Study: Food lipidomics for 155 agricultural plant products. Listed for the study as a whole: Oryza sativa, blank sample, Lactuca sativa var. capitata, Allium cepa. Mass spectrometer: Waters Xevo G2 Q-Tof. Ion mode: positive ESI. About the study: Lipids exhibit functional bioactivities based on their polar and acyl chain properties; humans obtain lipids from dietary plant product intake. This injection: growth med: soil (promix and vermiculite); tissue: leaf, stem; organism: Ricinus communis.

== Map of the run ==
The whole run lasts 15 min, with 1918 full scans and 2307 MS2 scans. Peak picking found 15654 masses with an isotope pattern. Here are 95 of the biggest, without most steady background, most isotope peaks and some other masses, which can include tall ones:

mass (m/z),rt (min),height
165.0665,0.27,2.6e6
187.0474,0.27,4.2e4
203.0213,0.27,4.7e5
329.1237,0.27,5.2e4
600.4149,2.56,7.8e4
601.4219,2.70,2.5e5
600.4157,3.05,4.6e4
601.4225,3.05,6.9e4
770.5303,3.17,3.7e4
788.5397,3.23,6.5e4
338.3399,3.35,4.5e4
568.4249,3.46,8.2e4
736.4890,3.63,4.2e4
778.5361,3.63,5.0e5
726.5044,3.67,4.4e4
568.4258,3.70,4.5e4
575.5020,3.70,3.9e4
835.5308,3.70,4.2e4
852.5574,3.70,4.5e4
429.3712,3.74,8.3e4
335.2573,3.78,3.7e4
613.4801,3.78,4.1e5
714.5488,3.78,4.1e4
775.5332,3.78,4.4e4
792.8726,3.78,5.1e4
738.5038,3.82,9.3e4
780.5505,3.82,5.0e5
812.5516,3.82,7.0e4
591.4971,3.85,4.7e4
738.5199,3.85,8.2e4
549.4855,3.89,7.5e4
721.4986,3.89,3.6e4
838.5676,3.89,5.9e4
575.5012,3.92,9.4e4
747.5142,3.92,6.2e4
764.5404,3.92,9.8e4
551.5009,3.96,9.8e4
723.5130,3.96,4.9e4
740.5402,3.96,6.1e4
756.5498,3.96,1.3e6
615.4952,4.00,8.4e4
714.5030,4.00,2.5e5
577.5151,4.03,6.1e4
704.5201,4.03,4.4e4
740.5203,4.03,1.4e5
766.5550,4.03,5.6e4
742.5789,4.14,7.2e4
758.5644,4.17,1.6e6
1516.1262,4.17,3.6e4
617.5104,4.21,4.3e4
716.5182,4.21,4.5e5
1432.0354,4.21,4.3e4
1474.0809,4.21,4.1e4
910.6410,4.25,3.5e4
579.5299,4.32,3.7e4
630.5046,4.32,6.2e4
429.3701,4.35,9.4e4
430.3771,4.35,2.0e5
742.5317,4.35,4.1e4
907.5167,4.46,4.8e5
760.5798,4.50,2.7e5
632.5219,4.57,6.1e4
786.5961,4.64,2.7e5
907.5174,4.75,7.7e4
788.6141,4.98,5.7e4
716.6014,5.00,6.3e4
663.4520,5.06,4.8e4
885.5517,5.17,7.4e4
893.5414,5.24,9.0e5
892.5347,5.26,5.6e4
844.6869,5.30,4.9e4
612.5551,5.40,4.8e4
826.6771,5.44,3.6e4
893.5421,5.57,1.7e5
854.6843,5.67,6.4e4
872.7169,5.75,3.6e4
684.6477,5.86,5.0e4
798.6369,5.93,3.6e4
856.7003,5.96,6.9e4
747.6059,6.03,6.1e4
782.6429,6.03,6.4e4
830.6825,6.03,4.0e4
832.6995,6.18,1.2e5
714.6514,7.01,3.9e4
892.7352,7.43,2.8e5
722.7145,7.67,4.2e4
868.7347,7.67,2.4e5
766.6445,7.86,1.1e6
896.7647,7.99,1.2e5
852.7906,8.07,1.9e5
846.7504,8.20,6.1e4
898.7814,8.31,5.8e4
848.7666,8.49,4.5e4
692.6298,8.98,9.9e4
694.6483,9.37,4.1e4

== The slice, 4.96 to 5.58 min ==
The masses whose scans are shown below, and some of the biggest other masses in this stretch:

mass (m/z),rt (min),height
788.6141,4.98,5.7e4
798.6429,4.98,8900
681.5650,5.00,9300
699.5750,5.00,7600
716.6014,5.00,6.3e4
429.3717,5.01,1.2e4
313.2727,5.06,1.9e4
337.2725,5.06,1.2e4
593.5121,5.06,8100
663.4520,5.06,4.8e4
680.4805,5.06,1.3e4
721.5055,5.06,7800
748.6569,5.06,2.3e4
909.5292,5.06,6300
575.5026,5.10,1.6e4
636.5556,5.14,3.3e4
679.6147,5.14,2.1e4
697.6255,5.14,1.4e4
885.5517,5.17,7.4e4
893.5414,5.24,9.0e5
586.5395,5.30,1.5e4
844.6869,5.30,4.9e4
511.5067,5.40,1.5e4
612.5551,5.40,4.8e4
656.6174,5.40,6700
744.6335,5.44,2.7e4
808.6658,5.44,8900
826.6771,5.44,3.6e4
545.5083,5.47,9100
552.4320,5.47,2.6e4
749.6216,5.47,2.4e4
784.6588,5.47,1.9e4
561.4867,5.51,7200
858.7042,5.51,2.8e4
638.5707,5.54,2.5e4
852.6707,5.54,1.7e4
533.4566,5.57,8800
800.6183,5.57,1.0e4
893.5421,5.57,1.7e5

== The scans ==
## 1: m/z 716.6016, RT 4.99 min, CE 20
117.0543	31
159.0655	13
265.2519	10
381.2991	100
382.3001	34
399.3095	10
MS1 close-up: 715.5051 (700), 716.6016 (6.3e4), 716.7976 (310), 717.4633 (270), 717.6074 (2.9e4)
Tentative composition C41H82NO8+.
Fragment ions: 117.0543: C5H9O3+; 159.0655: C7H11O4+; 265.2519: C18H33O+; 381.2991: C23H41O4+; 399.3095: C23H43O5+

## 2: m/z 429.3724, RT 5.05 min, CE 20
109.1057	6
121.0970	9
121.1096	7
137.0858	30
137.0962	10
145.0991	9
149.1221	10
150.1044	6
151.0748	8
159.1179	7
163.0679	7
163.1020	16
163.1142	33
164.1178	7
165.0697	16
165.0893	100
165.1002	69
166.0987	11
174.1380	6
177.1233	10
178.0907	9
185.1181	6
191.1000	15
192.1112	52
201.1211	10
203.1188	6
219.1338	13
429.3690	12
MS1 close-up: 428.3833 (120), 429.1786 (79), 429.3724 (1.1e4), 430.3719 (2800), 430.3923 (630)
Composition C29H49O2+; not identified further. A better scan would help confirm this. Some main peaks are unassigned, so the spectrum may be mixed.

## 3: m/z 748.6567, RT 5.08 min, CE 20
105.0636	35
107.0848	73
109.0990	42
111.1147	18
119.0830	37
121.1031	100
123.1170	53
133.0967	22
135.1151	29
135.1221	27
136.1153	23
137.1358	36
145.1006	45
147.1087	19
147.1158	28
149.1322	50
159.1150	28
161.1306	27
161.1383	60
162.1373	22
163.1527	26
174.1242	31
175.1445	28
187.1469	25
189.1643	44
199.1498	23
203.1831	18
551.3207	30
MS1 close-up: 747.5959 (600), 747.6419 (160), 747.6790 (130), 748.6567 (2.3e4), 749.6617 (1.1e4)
By mass alone: 149.1322 C11H17+, 145.1006 C11H13+, 133.0967 C5H13N2O2+, 123.1170 C9H15+, 107.0848 C8H11+. No confident formula. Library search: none.

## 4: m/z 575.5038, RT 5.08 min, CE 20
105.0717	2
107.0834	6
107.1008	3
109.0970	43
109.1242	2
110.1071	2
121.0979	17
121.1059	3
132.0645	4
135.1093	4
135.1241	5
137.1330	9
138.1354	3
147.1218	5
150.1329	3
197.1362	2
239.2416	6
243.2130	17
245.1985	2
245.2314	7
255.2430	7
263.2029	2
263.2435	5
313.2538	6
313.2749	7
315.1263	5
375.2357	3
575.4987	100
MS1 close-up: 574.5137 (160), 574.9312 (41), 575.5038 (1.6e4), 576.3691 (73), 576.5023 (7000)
By mass alone: 137.1330 C10H17+, 132.0645 C5H10NO3+. No confident formula. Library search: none.

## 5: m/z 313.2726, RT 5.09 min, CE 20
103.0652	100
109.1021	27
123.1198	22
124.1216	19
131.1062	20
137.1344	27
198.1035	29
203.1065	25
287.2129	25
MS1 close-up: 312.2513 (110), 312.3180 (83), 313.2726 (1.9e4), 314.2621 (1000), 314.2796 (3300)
Composition C19H37O3+; not identified further. Possibly formed in the source. Some main peaks are unassigned, so the spectrum may be mixed.

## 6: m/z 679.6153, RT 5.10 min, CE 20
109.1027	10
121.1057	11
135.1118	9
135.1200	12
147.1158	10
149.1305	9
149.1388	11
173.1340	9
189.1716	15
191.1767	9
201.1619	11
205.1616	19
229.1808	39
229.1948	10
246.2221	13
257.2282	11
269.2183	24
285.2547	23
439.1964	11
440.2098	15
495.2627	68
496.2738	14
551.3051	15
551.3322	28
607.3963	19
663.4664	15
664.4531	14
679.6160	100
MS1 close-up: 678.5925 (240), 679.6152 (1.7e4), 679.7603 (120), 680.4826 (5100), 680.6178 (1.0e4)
By mass alone: 149.1388 C5H17N4O+, 135.1118 C5H15N2O2+. No confident formula. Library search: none.

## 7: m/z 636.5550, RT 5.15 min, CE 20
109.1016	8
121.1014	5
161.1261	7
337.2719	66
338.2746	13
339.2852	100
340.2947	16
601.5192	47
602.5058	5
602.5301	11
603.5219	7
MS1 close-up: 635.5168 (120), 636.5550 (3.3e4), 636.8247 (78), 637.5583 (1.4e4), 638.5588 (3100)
Composition C39H74NO5+; not identified further. A better scan would help confirm this.

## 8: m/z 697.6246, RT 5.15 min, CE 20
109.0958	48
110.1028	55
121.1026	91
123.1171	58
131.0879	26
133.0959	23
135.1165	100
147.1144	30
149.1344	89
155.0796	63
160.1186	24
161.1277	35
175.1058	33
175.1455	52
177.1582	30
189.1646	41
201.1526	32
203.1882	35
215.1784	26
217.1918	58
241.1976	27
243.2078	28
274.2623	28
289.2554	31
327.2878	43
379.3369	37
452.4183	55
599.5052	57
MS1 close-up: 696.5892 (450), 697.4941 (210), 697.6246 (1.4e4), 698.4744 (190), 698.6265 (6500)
By mass alone: 135.1165 C10H15+, 123.1171 C9H15+. No confident formula. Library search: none.

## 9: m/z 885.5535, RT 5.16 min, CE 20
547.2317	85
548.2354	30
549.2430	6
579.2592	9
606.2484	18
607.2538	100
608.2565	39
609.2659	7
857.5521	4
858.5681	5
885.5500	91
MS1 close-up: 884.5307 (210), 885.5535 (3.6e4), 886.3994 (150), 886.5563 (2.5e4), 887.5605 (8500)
Likely formula C55H72N4O6 ([M+H]+, ion C55H73N4O6+). Confidence 0.90.
Fragment ions: 547.2317: C33H31N4O4+; 579.2592: C34H35N4O5+; 606.2484: C35H34N4O6+•; 607.2538: C35H35N4O6+; 857.5521: C54H73N4O5+ loss of CO; 885.5500: precursor

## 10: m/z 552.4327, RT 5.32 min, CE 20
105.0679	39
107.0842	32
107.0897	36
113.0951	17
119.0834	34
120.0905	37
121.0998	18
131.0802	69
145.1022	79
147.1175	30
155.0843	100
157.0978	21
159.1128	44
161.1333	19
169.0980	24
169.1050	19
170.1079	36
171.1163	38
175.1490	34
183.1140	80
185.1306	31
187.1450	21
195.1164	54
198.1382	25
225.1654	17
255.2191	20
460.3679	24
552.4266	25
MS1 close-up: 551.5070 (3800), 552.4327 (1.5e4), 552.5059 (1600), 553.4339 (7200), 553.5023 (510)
By mass alone: 171.1163 C13H15+, 161.1333 C12H17+, 147.1175 C11H15+, 145.1022 C11H13+. No confident formula. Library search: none.

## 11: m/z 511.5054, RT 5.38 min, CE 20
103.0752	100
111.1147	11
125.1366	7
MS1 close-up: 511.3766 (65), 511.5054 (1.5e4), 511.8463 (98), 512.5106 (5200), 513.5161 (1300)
Tentative composition C33H67O3+. A better scan would help confirm this. Confidence 0.77.
Fragment ions: 103.0752: C5H11O2+

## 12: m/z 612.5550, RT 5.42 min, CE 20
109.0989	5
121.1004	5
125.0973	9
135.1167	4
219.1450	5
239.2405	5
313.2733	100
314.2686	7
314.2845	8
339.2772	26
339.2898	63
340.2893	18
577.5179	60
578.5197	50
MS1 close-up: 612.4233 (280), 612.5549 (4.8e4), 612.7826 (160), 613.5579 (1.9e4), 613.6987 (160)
Composition C37H74NO5+; not identified further. Confidence 1.00. Class: Glycerolipids.
Fragment ions: 135.1167: C10H15+; 313.2733: C19H37O3+; 314.2686: C18H36NO3+; 314.2845: C22H36N+; 339.2898: C21H39O3+; 577.5179: C37H69O4+ loss of H2O + NH3

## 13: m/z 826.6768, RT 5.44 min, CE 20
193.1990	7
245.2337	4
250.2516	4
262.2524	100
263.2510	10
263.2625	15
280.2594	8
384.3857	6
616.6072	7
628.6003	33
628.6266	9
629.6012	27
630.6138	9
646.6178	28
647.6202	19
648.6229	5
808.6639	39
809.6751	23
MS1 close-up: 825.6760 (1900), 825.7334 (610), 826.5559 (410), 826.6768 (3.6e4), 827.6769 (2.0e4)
Tentatively the lipid HexCer 42:2;O3 (C48H91NO9, [M+H]+). Confidence 0.65.
Fragment ions: 250.2516: C17H32N+; 262.2524: C18H32N+; 384.3857: C24H50NO2+; 628.6266: C39H82NO4+ loss of C9H10O5; 629.6012: C46H77+; 646.6178: C42H80NO3+ loss of C6H12O6; 808.6639: C48H90NO8+ loss of H2O; 809.6751: C48H91NO8+•

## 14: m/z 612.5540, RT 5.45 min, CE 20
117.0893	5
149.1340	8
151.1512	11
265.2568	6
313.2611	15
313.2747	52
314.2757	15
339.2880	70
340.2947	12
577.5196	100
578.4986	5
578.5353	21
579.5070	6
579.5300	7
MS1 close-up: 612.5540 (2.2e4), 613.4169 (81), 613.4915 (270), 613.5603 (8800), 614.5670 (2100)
Level 3: DG 16:0_18:1 | C37H70O5 | [M+NH4]+. Chain lengths come from the fragments; sn-positions and double-bond positions are open.
Fragment ions: 313.2747: C19H37O3+; 339.2880: C21H39O3+; 577.5196: C37H69O4+ loss of H2O + NH3

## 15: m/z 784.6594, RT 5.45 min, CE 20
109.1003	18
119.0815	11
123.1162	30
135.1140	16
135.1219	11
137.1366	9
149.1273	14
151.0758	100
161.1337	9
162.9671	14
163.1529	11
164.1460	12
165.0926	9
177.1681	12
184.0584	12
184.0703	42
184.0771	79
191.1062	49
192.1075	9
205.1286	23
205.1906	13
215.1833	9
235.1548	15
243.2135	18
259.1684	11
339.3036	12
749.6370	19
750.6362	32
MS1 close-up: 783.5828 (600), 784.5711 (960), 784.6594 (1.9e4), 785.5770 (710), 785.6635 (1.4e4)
By mass alone: 123.1162 C9H15+. No confident formula. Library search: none.

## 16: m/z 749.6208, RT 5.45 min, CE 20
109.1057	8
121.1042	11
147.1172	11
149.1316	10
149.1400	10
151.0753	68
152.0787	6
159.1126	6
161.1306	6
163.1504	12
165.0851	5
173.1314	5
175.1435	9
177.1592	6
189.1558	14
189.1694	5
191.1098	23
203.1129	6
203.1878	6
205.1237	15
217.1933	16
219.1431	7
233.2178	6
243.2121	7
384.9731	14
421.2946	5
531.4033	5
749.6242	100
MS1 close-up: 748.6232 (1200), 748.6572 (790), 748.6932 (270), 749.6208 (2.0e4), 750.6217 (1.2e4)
Tentative composition C53H81O2+.

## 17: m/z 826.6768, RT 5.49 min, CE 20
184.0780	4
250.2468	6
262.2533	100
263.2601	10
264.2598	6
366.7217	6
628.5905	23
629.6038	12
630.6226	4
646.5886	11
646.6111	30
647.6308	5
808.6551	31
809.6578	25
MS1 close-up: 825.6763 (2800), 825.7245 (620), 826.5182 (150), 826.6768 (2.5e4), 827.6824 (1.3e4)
Likely formula C48H91NO9 ([M+H]+, ion C48H92NO9+). Confidence 0.91.
Fragment ions: 262.2533: C18H32N+; 628.5905: C38H78NO5+ loss of C10H14O4; 630.6226: C42H80NO2+ loss of C6H12O7; 646.6111: C42H80NO3+ loss of C6H12O6; 647.6308: C43H83O3+ loss of C5H9NO6

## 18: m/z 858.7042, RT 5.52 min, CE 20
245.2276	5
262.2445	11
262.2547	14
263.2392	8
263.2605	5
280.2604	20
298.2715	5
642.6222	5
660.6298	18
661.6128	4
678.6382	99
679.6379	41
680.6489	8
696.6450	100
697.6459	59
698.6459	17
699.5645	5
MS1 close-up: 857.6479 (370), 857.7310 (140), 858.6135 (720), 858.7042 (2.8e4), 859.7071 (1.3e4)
Likely formula C49H95NO10 ([M+H]+, ion C49H96NO10+). Confidence 0.96.
Fragment ions: 245.2276: C18H29+; 262.2547: C18H32N+; 660.6298: C43H82NO3+ loss of C6H14O7; 661.6128: C43H81O4+ loss of C6H15NO6; 678.6382: C43H84NO4+ loss of C6H12O6; 679.6379: C47H83O2+; 696.6450: C47H84O3+•; 697.6459: C47H85O3+; 698.6459: C46H84NO3+

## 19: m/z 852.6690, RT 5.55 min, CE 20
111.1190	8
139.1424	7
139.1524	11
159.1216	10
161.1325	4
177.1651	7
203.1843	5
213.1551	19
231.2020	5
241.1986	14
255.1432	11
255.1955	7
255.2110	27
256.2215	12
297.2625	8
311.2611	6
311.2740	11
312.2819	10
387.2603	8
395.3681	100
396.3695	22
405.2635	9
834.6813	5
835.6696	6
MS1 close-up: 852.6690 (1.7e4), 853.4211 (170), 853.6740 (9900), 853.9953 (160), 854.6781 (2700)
Likely formula C53H86O7 ([M+NH4]+, ion C53H90NO7+). Confidence 0.83. Class: Steroids and steroid derivatives.
Structure candidates for C53H86O7 [M+NH4]+, most likely first: 18:3-Glc-Stigmasterol, CCC=CCC=CCC=CCCCCCCCC(=O)OCC1OC(OC2CCC3(C)C(=CCC4C3CCC3(C)C(C(C)C=CC(CC)C(C)C)CCC43)C2)C(O)C(O)C1O 9%; CCC=CCC=CCC=CCC=CCCCCC(=O)OCC1OC(OC2CCC3(C)C(=CCC4C3CCC3(C)C(C(C)CCC(CC)C(C)C)CCC43)C2)C(O)C(O)C1O 6%; C=C(C)C(C=CC(C)C1CCC2C3CC=C4CC(OC5OC(COC(=O)CCCCCCCC=CCC=CCCCCC)C(O)C(O)C5O)CCC4(C)C3CCC12C)CC 6%; none of these 79%
Fragment ions: 161.1325: C12H17+; 255.1432: C10H23O7+; 255.1955: C15H27O3+; 255.2110: C19H27+; 311.2740: C23H35+; 395.3681: C29H47+; 405.2635: C24H37O5+

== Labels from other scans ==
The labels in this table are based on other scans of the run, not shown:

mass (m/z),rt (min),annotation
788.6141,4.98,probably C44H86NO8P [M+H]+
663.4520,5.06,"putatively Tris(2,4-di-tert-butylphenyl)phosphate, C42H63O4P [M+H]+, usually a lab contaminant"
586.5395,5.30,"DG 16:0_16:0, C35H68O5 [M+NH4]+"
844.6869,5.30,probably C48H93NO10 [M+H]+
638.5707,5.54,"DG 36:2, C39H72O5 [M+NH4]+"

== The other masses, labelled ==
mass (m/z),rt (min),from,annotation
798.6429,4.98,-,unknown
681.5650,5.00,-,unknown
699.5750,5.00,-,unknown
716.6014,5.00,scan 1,tentatively C41H82NO8+
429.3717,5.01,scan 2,probably C29H49O2+ (the spectrum may be mixed)
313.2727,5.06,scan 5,probably C19H37O3+ (the spectrum may be mixed)
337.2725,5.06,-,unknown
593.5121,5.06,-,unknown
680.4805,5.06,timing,"probably [M+NH4]+ of the molecule that gives 663.4520 (putatively Tris(2,4-di-tert-butylphenyl)phosphate), usually a lab contaminant"
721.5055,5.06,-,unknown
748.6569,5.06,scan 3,unknown
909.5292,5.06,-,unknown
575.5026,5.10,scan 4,unknown
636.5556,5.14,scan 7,probably C39H74NO5+
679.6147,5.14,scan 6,unknown
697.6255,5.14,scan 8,unknown
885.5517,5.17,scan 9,probably C55H72N4O6 [M+H]+
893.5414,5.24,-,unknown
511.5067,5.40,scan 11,tentatively C33H67O3+
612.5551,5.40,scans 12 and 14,"DG 16:0_18:1, C37H70O5 [M+NH4]+"
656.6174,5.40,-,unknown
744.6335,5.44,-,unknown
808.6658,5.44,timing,probably [M+H-H2O]+ of the molecule that gives 826.6771 (tentatively HexCer 42:2;O3)
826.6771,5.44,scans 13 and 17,"tentatively HexCer 42:2;O3, C48H91NO9 [M+H]+"
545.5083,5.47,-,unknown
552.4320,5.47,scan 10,unknown
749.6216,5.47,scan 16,tentatively C53H81O2+
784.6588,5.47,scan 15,unknown
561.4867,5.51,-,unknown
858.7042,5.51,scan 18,probably C49H95NO10 [M+H]+
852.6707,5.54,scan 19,probably C53H86O7 [M+NH4]+
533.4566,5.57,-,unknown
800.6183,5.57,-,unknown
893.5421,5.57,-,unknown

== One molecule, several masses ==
- At 5.06 min, 2 masses probably come from one molecule, putatively Tris(2,4-di-tert-butylphenyl)phosphate (C42H63O4P), usually a lab contaminant: 663.4520 [M+H]+ and 680.4805 [M+NH4]+.
- At 5.44 min, 2 masses probably come from one molecule, tentatively HexCer 42:2;O3 (C48H91NO9): 826.6771 [M+H]+ and 808.6658 [M+H-H2O]+.